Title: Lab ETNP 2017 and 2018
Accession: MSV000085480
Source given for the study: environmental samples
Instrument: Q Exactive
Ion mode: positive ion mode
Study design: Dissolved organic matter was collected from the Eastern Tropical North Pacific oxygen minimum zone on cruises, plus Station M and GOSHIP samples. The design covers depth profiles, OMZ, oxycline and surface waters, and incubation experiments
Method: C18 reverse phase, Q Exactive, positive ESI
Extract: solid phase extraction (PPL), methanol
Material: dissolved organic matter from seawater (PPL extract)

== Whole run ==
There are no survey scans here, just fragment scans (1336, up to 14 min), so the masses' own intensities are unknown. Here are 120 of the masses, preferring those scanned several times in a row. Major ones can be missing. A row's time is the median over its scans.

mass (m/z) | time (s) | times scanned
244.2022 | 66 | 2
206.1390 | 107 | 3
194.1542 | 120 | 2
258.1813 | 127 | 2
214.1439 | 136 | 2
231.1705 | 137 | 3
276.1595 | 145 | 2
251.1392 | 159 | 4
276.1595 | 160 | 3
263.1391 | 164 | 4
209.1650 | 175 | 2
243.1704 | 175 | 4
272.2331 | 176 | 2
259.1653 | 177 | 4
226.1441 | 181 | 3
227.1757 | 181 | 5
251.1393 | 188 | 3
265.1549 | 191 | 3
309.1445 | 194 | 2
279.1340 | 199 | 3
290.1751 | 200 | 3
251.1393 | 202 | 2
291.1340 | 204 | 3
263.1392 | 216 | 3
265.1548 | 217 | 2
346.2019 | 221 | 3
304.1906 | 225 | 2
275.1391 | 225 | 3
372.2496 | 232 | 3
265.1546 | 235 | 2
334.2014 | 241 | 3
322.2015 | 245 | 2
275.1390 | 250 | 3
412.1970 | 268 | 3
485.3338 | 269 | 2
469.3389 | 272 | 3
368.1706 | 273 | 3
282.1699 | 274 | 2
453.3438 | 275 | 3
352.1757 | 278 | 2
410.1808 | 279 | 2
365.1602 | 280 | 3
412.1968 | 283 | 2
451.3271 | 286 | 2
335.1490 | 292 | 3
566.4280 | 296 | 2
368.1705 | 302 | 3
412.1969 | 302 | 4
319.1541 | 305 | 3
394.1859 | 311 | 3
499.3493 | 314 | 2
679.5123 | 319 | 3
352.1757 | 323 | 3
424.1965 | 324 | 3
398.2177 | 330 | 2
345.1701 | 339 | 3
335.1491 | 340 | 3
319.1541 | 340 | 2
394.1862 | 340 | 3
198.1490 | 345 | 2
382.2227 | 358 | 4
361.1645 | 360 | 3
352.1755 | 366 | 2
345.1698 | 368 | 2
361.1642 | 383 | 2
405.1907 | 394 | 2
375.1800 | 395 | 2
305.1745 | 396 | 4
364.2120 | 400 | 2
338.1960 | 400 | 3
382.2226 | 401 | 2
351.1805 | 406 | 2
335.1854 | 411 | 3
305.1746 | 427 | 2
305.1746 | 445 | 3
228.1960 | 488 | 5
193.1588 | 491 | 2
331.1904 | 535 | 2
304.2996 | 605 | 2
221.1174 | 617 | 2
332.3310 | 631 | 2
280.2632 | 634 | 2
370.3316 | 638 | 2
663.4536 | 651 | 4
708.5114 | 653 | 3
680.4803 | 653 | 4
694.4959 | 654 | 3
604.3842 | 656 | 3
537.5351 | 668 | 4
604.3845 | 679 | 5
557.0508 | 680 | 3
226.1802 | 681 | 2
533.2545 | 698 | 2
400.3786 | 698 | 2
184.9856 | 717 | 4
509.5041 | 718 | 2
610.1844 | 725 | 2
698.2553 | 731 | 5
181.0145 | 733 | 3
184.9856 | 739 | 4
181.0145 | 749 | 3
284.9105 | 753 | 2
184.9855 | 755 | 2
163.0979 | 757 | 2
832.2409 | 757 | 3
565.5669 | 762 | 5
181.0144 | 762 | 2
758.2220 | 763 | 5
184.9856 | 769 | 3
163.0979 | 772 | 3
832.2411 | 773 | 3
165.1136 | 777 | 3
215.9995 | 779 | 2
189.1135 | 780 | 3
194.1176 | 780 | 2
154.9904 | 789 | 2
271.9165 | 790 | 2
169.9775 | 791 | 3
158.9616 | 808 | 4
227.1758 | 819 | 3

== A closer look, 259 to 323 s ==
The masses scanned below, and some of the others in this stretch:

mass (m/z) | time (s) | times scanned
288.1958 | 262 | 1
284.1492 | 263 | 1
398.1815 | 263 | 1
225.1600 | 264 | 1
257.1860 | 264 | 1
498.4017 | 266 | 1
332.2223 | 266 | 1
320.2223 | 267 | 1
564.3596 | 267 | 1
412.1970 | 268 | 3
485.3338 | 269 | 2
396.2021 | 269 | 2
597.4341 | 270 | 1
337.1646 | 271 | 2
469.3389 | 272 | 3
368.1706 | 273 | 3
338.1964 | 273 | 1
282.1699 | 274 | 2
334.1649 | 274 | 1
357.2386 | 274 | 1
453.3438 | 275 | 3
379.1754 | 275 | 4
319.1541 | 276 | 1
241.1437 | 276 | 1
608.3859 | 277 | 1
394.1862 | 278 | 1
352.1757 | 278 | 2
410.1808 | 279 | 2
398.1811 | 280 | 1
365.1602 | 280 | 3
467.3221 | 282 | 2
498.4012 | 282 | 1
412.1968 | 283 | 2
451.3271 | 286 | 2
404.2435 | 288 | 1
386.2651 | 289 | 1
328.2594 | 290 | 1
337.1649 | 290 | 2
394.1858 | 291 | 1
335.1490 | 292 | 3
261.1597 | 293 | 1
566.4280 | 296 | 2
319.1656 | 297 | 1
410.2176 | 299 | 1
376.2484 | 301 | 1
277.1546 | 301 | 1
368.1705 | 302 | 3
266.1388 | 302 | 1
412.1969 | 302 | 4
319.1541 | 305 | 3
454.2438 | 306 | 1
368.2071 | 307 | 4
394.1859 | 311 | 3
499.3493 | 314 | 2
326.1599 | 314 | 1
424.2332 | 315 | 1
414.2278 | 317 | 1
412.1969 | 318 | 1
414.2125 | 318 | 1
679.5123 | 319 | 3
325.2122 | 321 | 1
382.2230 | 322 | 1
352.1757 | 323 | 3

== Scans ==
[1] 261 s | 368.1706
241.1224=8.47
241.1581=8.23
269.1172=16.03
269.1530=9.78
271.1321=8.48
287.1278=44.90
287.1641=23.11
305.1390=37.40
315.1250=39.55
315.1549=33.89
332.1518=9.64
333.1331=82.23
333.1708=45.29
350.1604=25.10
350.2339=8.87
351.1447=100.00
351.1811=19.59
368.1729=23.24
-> Ion formula C18H26NO7+; adduct and structure open. Confidence 1.00.
Fragment ions:
- 241.1224 C16H17O2+
- 241.1581 C17H21O+ loss of CH5NO6
- 269.1172 C17H17O3+
- 271.1321 C17H19O3+
- 287.1278 C17H19O4+
- 305.1390 C17H21O5+ loss of CH5NO2
- 333.1331 C18H21O6+ loss of H2O + NH3
- 350.1604 C18H24NO6+ loss of H2O
- 351.1447 C18H23O7+ loss of NH3
- 368.1729 precursor

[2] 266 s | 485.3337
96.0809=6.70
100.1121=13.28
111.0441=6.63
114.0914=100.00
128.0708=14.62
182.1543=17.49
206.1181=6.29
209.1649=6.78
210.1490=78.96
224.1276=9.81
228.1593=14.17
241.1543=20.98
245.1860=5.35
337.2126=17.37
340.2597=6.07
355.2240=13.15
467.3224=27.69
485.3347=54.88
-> Likely formula C24H44N4O6 ([M+H]+, ion C24H45N4O6+). Confidence 0.99.
Fragment ions:
- 96.0809 C6H10N+
- 100.1121 C6H14N+
- 111.0441 C6H7O2+
- 114.0914 C6H12NO+
- 128.0708 C6H10NO2+
- 182.1543 C11H20NO+
- 206.1181 C12H16NO2+
- 209.1649 C12H21N2O+
- 210.1490 C12H20NO2+
- 224.1276 C12H18NO3+
- 228.1593 C12H22NO3+
- 241.1543 C12H21N2O3+
- 245.1860 C12H25N2O3+
- 337.2126 C18H29N2O4+ loss of C6H16N2O2
- 340.2597 C18H34N3O3+ loss of C6H11NO3
- 355.2240 C18H31N2O5+ loss of C6H14N2O
- 467.3224 C24H43N4O5+ loss of H2O
- 485.3347 precursor

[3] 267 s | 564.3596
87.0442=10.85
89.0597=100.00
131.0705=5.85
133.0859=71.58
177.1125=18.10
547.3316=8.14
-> Level 2: dodecaethylene glycol | C24H50O13 | [M+NH4]+ | OCCOCCOCCOCCOCCOCCOCCOCCOCCOCCOCCOCCO Isomers are not excluded.
Fragment ions:
- 87.0442 C4H7O2+
- 89.0597 C4H9O2+ (piece *CCOCCO)
- 131.0705 C6H11O3+
- 133.0859 C6H13O3+ (piece *CCOCCOCCO)
- 177.1125 C8H17O4+ (piece *CCOCCOCCOCCO)
- 547.3316 C24H51O13+ loss of NH3

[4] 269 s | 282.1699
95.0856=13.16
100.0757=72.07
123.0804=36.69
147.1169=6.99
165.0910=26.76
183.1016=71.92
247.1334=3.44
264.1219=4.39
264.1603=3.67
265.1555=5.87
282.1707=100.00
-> Ion formula C15H24NO4+; adduct and structure open. Confidence 1.00.
Fragment ions:
- 95.0856 C7H11+ loss of C8H13NO4
- 100.0757 C5H10NO+ loss of C10H14O3
- 123.0804 C8H11O+ loss of C7H13NO3
- 147.1169 C11H15+ loss of C4H9NO4
- 165.0910 C10H13O2+ loss of C5H11NO2
- 183.1016 C10H15O3+ loss of C5H9NO
- 247.1334 C15H19O3+ loss of H2O + NH3
- 264.1603 C15H22NO3+ loss of H2O
- 282.1707 precursor

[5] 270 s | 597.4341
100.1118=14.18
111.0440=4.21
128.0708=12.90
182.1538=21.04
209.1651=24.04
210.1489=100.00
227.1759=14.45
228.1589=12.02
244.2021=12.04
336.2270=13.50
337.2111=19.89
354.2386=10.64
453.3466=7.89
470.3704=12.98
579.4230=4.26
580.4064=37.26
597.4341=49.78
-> Likely formula C30H56N6O6 ([M+H]+, ion C30H57N6O6+). Confidence 0.95.
Fragment ions:
- 100.1118 C6H14N+
- 111.0440 C6H7O2+
- 128.0708 C6H10NO2+
- 182.1538 C11H20NO+
- 209.1651 C12H21N2O+
- 210.1489 C12H20NO2+
- 227.1759 C12H23N2O2+
- 228.1589 C12H22NO3+
- 244.2021 C12H26N3O2+
- 354.2386 C18H32N3O4+
- 470.3704 C24H48N5O4+ loss of C6H9NO2
- 579.4230 C30H55N6O5+ loss of H2O
- 580.4064 C30H54N5O6+ loss of NH3
- 597.4341 precursor
Possible structures for C30H56N6O6 [M+H]+ (probability):
- NC(=O)CCCCC(=O)NCCCCCCNC(=O)CCCCC(=O)NCCCCCCNC(=O)CCCCC(N)=O (in silico), p=14%
- other, p=86%

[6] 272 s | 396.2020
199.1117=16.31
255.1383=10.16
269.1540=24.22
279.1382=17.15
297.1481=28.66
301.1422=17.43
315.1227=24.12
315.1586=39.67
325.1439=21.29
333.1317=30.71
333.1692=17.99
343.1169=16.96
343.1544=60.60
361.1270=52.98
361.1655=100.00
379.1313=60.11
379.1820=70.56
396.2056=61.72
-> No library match. No confident formula. Losses from the precursor: H2O + NH3 to 361.1655.

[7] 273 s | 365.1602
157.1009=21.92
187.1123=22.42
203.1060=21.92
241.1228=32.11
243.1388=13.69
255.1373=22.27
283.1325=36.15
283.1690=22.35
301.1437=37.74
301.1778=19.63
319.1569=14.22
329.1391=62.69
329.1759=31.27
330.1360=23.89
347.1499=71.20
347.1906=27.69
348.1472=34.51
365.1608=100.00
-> Likely formula C19H24O7 ([M+H]+, ion C19H25O7+). Confidence 0.87.
Fragment ions:
- 157.1009 C12H13+
- 187.1123 C13H15O+ loss of C6H10O6
- 203.1060 C13H15O2+ loss of C6H10O5
- 241.1228 C16H17O2+ loss of C3H8O5
- 243.1388 C16H19O2+ loss of C3H6O5
- 255.1373 C17H19O2+ loss of C2H6O5
- 283.1325 C18H19O3+
- 301.1437 C18H21O4+ loss of CH2O2 + H2O
- 329.1391 C19H21O5+ loss of 2 H2O
- 347.1499 C19H23O6+ loss of H2O
- 365.1608 precursor

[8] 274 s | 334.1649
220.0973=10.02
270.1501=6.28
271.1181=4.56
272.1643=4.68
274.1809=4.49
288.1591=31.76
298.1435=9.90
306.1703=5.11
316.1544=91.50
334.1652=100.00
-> Ion formula C18H24NO5+; adduct and structure open. Confidence 1.00.
Fragment ions:
- 220.0973 C12H14NO3+ loss of C6H10O2
- 272.1643 C17H22NO2+ loss of CH2O3
- 288.1591 C17H22NO3+ loss of CH2O2
- 298.1435 C18H20NO3+ loss of 2 H2O
- 306.1703 C17H24NO4+ loss of CO
- 316.1544 C18H22NO4+ loss of H2O
- 334.1652 precursor

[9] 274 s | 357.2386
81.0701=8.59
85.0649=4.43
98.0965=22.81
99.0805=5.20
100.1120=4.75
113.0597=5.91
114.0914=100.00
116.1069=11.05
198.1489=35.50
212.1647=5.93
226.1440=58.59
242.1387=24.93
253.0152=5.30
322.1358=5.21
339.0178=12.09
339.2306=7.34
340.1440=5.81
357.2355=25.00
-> Likely formula C18H32N2O5 ([M+H]+, ion C18H33N2O5+). Confidence 0.86. Class: Fatty Acyls.
Fragment ions:
- 81.0701 C6H9+
- 85.0649 C5H9O+
- 98.0965 C6H12N+
- 99.0805 C6H11O+
- 100.1120 C6H14N+
- 113.0597 C6H9O2+
- 114.0914 C6H12NO+
- 116.1069 C6H14NO+
- 198.1489 C11H20NO2+ loss of C7H13NO3
- 212.1647 C12H22NO2+ loss of C6H11NO3
- 226.1440 C12H20NO3+ loss of C6H13NO2
- 242.1387 C12H20NO4+ loss of C6H13NO
- 357.2355 precursor
Possible structures for C18H32N2O5 [M+H]+ (probability):
- O=CCCCCCNC(=O)CCCCC(=O)NCCCCCC(=O)O (in silico), p=17%
- other, p=83%

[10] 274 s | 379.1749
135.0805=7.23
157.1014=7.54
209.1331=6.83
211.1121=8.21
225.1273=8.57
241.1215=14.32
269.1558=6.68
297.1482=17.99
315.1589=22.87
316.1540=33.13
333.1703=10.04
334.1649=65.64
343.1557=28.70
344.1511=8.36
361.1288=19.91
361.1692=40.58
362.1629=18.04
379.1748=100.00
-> Likely formula C20H26O7 ([M+H]+, ion C20H27O7+).

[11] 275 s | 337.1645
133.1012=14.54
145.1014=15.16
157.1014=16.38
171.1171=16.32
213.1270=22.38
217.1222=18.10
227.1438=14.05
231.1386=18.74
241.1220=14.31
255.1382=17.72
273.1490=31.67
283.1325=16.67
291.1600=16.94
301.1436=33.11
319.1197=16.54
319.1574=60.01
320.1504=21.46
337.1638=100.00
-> Likely formula C18H24O6 ([M+H]+, ion C18H25O6+). Confidence 0.92.
Fragment ions:
- 133.1012 C10H13+
- 145.1014 C11H13+ loss of C7H12O6
- 157.1014 C12H13+ loss of C6H12O6
- 171.1171 C13H15+ loss of C5H10O6
- 213.1270 C15H17O+ loss of C3H8O5
- 217.1222 C14H17O2+ loss of C4H8O4
- 227.1438 C16H19O+ loss of C2H6O5
- 231.1386 C15H19O2+ loss of C3H6O4
- 241.1220 C16H17O2+
- 255.1382 C17H19O2+
- 273.1490 C17H21O3+ loss of CH2O2 + H2O
- 283.1325 C18H19O3+ loss of 3 H2O
- 291.1600 C17H23O4+ loss of CH2O2
- 301.1436 C18H21O4+ loss of 2 H2O
- 337.1638 precursor

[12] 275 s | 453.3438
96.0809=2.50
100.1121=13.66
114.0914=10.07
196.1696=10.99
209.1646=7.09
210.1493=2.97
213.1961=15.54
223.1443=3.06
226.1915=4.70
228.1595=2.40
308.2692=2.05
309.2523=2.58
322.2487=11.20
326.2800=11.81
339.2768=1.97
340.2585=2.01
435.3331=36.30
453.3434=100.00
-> Likely formula C24H44N4O4 ([M+H]+, ion C24H45N4O4+). Confidence 0.99. Class: Lactams.
Fragment ions:
- 96.0809 C6H10N+
- 100.1121 C6H14N+
- 114.0914 C6H12NO+
- 196.1696 C12H22NO+
- 209.1646 C12H21N2O+
- 210.1493 C12H20NO2+
- 213.1961 C12H25N2O+
- 223.1443 C12H19N2O2+
- 226.1915 C12H24N3O+
- 228.1595 C12H22NO3+
- 308.2692 C18H34N3O+ loss of C6H11NO3
- 309.2523 C18H33N2O2+ loss of C6H12N2O2
- 322.2487 C18H32N3O2+ loss of C6H13NO2
- 326.2800 C18H36N3O2+ loss of C6H9NO2
- 340.2585 C18H34N3O3+ loss of C6H11NO
- 435.3331 C24H43N4O3+ loss of H2O
- 453.3434 precursor
Possible structures for C24H44N4O4 [M+H]+ (probability):
- O=C1CCCCCNC(=O)CCCCCNC(=O)CCCCC(=O)NCCCCCCN1 (in silico), p=9%
- O=C1CCCCC(=O)NCCCCCCNC(=O)CCCCC(=O)NCCCCCCN1, p=8%
- O=C1CCCCCNC(=O)CCCCCNC(=O)CCCCCNC(=O)CCCCCN1, p=6%
- other, p=77%

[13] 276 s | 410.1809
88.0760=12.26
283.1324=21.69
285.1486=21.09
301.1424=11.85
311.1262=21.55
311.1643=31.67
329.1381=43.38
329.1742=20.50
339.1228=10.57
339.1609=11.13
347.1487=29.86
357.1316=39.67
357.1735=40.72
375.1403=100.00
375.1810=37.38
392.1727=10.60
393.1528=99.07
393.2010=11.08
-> Likely formula C20H24O8 ([M+NH4]+, ion C20H28NO8+).

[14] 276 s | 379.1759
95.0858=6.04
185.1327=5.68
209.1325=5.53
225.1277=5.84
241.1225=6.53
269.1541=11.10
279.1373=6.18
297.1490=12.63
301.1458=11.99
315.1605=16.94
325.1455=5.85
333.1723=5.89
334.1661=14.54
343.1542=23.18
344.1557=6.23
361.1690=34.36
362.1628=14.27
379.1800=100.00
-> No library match. No confident formula. Losses from the precursor: 2 H2O to 343.1542, CH2O2 + H2O to 315.1605. Low-mass fragments fit 95.0858 C7H11+.

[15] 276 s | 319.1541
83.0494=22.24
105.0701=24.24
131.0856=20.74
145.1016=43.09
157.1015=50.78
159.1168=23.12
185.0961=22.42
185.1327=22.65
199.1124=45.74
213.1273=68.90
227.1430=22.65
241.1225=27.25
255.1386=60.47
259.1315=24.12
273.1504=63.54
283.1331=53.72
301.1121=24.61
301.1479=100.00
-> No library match. No confident formula. Losses from the precursor: 2 H2O to 283.1331, CH2O2 + H2O to 255.1386, C6H10O5 to 157.1015. Low-mass fragments fit 159.1168 C12H15+, 157.1015 C12H13+, 145.1016 C11H13+, 131.0856 C10H11+, 105.0701 C8H9+, 83.0494 C5H7O+.

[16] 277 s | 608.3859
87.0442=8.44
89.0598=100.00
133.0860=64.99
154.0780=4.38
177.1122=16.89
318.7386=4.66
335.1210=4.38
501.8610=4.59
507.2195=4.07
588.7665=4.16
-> Best structure, with high confidence: HO-PEG13-OH, OCCOCCOCCOCCOCCOCCOCCOCCOCCOCCOCCOCCOCCO (C26H54O14, [M+NH4]+). Confidence 0.96.
Fragment ions:
- 87.0442 C4H7O2+
- 89.0598 C4H9O2+ (piece *CCOCCO)
- 133.0860 C6H13O3+ (piece *CCOCCOCCO)
- 177.1122 C8H17O4+ (piece *CCOCCOCCOCCO)
Possible structures for C26H54O14 [M+NH4]+ (probability):
- HO-PEG13-OH, OCCOCCOCCOCCOCCOCCOCCOCCOCCOCCOCCOCCOCCO, p=96%
- other, p=4%

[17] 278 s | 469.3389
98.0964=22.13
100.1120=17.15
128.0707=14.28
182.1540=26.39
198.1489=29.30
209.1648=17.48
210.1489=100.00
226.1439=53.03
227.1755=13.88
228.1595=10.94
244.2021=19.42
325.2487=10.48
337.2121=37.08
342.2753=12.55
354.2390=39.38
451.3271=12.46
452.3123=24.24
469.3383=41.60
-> Likely formula C24H44N4O5 ([M+H]+, ion C24H45N4O5+). Confidence 0.97. Class: Fatty Acyls.
Fragment ions:
- 98.0964 C6H12N+
- 100.1120 C6H14N+
- 128.0707 C6H10NO2+
- 182.1540 C11H20NO+
- 198.1489 C11H20NO2+
- 209.1648 C12H21N2O+
- 210.1489 C12H20NO2+
- 226.1439 C12H20NO3+
- 227.1755 C12H23N2O2+
- 228.1595 C12H22NO3+
- 244.2021 C12H26N3O2+
- 325.2487 C18H33N2O3+ loss of C6H12N2O2
- 337.2121 C18H29N2O4+ loss of C6H16N2O
- 342.2753 C18H36N3O3+ loss of C6H9NO2
- 354.2390 C18H32N3O4+ loss of C6H13NO
- 451.3271 C24H43N4O4+ loss of H2O
- 452.3123 C24H42N3O5+ loss of NH3
- 469.3383 precursor

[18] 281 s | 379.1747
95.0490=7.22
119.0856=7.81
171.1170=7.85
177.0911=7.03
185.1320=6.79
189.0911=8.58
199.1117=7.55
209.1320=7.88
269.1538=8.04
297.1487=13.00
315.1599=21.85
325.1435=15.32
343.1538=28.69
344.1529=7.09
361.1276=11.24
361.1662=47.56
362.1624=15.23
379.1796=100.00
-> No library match. No confident formula. Losses from the precursor: 2 H2O to 343.1538, 3 H2O to 325.1435, C6H12O6 to 199.1117. Low-mass fragments fit 171.1170 C13H15+, 119.0856 C9H11+, 95.0490 C6H7O+.

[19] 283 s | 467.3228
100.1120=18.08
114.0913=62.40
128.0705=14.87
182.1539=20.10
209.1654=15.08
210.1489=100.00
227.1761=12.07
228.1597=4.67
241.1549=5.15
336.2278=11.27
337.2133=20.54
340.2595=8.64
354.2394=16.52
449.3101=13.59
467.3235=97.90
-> Likely formula C24H42N4O5 ([M+H]+, ion C24H43N4O5+). Confidence 0.82.
Fragment ions:
- 100.1120 C6H14N+
- 114.0913 C6H12NO+
- 128.0705 C6H10NO2+
- 182.1539 C11H20NO+
- 209.1654 C12H21N2O+
- 210.1489 C12H20NO2+
- 227.1761 C12H23N2O2+
- 228.1597 C12H22NO3+
- 241.1549 C12H21N2O3+
- 336.2278 C18H30N3O3+ loss of C6H13NO2
- 337.2133 C18H29N2O4+ loss of C6H14N2O
- 340.2595 C18H34N3O3+ loss of C6H9NO2
- 354.2394 C18H32N3O4+ loss of C6H11NO
- 467.3235 precursor

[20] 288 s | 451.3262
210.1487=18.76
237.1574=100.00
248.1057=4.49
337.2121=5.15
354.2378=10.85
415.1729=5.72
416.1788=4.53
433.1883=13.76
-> Ion formula probably C24H43N4O4+. A better scan would help confirm this.

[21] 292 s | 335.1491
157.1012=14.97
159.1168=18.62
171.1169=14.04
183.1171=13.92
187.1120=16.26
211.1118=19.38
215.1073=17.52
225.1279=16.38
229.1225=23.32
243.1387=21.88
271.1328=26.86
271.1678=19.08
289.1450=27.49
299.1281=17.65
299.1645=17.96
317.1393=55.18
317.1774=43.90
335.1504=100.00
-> Likely formula C18H22O6 ([M+H]+, ion C18H23O6+). Confidence 0.74.
Fragment ions:
- 157.1012 C12H13+ loss of C6H10O6
- 159.1168 C12H15+ loss of C6H8O6
- 171.1169 C13H15+ loss of C5H8O6
- 183.1171 C14H15+ loss of C4H8O6
- 187.1120 C13H15O+ loss of C5H8O5
- 211.1118 C15H15O+ loss of C3H8O5
- 215.1073 C14H15O2+ loss of C4H8O4
- 225.1279 C16H17O+ loss of C2H6O5
- 229.1225 C15H17O2+ loss of C3H6O4
- 243.1387 C16H19O2+ loss of C2H4O4
- 271.1328 C17H19O3+ loss of CH2O2 + H2O
- 299.1281 C18H19O4+ loss of 2 H2O
- 317.1393 C18H21O5+ loss of H2O
- 335.1504 precursor

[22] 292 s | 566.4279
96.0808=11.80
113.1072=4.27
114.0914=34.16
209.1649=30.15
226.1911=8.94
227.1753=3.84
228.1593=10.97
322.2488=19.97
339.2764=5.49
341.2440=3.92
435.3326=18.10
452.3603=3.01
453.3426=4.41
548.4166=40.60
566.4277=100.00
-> [M+H]+ of C30H55N5O5; best candidate, uncertain: O=C1CCCCCNC(=O)CCCCCNC(=O)CCCCCNC(=O)CCCCCNC(=O)CCCCCN1. Confidence 0.58.
Fragment ions:
- 96.0808 C6H10N+
- 113.1072 C6H13N2+
- 114.0914 C6H12NO+
- 209.1649 C12H21N2O+
- 226.1911 C12H24N3O+
- 227.1753 C12H23N2O2+
- 228.1593 C12H22NO3+
- 322.2488 C18H32N3O2+
- 339.2764 C18H35N4O2+
- 341.2440 C18H33N2O4+
- 435.3326 C24H43N4O3+ loss of C6H13NO2
- 452.3603 C24H46N5O3+ loss of C6H10O2
- 453.3426 C24H45N4O4+ loss of C6H11NO
- 548.4166 C30H54N5O4+ loss of H2O
- 566.4277 precursor
Possible structures for C30H55N5O5 [M+H]+ (probability):
- O=C1CCCCCNC(=O)CCCCCNC(=O)CCCCCNC(=O)CCCCCNC(=O)CCCCCN1, p=58%
- other, p=42%

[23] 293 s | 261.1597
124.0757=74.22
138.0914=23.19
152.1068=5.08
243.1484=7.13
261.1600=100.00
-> Ion formula C15H21N2O2+; adduct and structure open. Confidence 0.99.
Fragment ions:
- 124.0757 C7H10NO+ loss of C8H11NO
- 138.0914 C8H12NO+ loss of C7H9NO
- 152.1068 C9H14NO+ loss of C6H7NO
- 243.1484 C15H19N2O+ loss of H2O
- 261.1600 precursor

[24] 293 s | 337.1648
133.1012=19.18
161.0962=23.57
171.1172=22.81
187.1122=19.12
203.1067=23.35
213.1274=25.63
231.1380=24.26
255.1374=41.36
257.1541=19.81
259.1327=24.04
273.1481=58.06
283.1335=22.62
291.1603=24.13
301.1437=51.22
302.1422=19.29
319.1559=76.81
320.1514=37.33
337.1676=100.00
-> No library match. No confident formula. Losses from the precursor: 2 H2O to 301.1437, CH2O2 to 291.1603, 3 H2O to 283.1335, CH2O2 + H2O to 273.1481. Low-mass fragments fit 171.1172 C13H15+, 133.1012 C10H13+.

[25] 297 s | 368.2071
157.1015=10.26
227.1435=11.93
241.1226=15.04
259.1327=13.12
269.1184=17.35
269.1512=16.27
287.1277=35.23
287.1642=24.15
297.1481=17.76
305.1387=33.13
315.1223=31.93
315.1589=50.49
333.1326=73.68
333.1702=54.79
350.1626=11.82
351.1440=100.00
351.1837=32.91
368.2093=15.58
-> Likely formula C19H26O6 ([M+NH4]+, ion C19H30NO6+). Confidence 0.94.
Fragment ions:
- 157.1015 C12H13+
- 227.1435 C16H19O+
- 241.1226 C16H17O2+
- 259.1327 C16H19O3+
- 269.1184 C17H17O3+
- 287.1277 C17H19O4+
- 287.1642 C18H23O3+
- 297.1481 C19H21O3+
- 305.1387 C17H21O5+
- 315.1589 C19H23O4+ loss of 2 H2O + NH3
- 333.1702 C19H25O5+ loss of H2O + NH3
- 368.2093 precursor

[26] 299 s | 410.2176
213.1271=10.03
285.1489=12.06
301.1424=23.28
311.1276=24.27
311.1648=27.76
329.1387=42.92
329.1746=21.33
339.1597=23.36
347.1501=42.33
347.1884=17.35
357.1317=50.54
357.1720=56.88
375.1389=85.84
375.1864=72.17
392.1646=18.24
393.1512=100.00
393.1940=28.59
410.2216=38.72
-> Likely formula C21H28O7 ([M+NH4]+, ion C21H32NO7+).

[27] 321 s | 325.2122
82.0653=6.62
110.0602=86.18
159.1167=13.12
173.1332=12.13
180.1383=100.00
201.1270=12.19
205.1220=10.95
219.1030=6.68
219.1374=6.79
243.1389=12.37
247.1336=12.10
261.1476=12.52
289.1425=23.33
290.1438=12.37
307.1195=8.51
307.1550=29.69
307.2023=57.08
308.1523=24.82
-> Ion formula probably C17H29N2O4+. Confidence 0.68.
Fragment ions:
- 82.0653 C5H8N+
- 110.0602 C6H8NO+
- 159.1167 C12H15+ loss of C5H14N2O4
- 173.1332 C13H17+ loss of C4H12N2O4
- 180.1383 C11H18NO+ loss of C6H11NO3
- 201.1270 C14H17O+
- 205.1220 C13H17O2+ loss of C4H12N2O2
- 219.1374 C14H19O2+ loss of C3H10N2O2
- 243.1389 C16H19O2+
- 247.1336 C15H19O3+
- 261.1476 C16H21O3+
- 307.2023 C17H27N2O3+ loss of H2O

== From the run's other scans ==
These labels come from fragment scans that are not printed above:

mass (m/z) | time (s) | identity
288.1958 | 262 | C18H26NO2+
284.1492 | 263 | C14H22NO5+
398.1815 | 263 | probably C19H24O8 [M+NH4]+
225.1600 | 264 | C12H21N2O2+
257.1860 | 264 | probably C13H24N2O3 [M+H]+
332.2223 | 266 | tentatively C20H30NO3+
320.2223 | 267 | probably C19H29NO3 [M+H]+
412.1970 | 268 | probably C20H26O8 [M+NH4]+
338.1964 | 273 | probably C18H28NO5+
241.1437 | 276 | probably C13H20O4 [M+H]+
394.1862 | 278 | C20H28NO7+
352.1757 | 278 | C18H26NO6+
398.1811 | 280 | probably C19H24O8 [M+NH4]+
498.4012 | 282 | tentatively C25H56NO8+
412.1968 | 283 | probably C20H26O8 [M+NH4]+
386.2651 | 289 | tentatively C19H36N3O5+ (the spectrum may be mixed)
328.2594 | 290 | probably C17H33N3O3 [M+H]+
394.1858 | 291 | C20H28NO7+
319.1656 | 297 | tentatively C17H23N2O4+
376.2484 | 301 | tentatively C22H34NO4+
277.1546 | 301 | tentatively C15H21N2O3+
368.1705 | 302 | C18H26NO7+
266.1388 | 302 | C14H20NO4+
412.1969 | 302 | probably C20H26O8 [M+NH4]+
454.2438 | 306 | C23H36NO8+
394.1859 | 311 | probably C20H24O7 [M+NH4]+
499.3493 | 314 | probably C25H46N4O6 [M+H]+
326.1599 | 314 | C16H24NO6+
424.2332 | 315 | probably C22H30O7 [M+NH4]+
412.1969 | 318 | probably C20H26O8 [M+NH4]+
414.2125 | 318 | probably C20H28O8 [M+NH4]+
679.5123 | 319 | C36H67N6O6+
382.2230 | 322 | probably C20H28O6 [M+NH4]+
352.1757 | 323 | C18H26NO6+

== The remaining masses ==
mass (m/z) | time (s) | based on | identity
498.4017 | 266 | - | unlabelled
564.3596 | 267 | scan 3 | putatively dodecaethylene glycol, C24H50O13 [M+NH4]+, usually a lab contaminant
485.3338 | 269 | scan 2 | probably C24H44N4O6 [M+H]+
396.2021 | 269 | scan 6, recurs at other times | unlabelled (perhaps background, or a peak's tail)
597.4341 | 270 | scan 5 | probably C30H56N6O6 [M+H]+
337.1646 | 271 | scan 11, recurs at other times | probably C18H24O6 [M+H]+ (perhaps background, or a peak's tail)
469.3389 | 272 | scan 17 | probably C24H44N4O5 [M+H]+
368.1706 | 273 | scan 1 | C18H26NO7+
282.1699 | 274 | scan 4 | C15H24NO4+
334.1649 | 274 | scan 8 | C18H24NO5+
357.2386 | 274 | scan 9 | probably C18H32N2O5 [M+H]+
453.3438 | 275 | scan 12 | probably C24H44N4O4 [M+H]+
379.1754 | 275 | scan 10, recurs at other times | probably C20H26O7 [M+H]+ (perhaps background, or a peak's tail)
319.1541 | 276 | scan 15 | unlabelled
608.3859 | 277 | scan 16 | HO-PEG13-OH, C26H54O14 [M+NH4]+, usually a lab contaminant
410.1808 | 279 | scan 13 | probably C20H24O8 [M+NH4]+
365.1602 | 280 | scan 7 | probably C19H24O7 [M+H]+
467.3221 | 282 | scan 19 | probably C24H42N4O5 [M+H]+
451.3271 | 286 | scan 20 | tentatively C24H43N4O4+
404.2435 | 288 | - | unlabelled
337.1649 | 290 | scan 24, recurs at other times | unlabelled (perhaps background, or a peak's tail)
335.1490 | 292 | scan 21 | probably C18H22O6 [M+H]+
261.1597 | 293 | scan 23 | C15H21N2O2+
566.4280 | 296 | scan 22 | tentatively O=C1CCCCCNC(=O)CCCCCNC(=O)CCCCCNC(=O)CCCCCNC(=O)CCCCCN1, C30H55N5O5 [M+H]+, usually a lab contaminant
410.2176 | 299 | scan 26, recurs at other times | probably C21H28O7 [M+NH4]+ (perhaps background, or a peak's tail)
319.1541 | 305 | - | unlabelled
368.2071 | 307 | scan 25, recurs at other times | probably C19H26O6 [M+NH4]+ (perhaps background, or a peak's tail)
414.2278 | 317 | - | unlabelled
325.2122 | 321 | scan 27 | tentatively C17H29N2O4+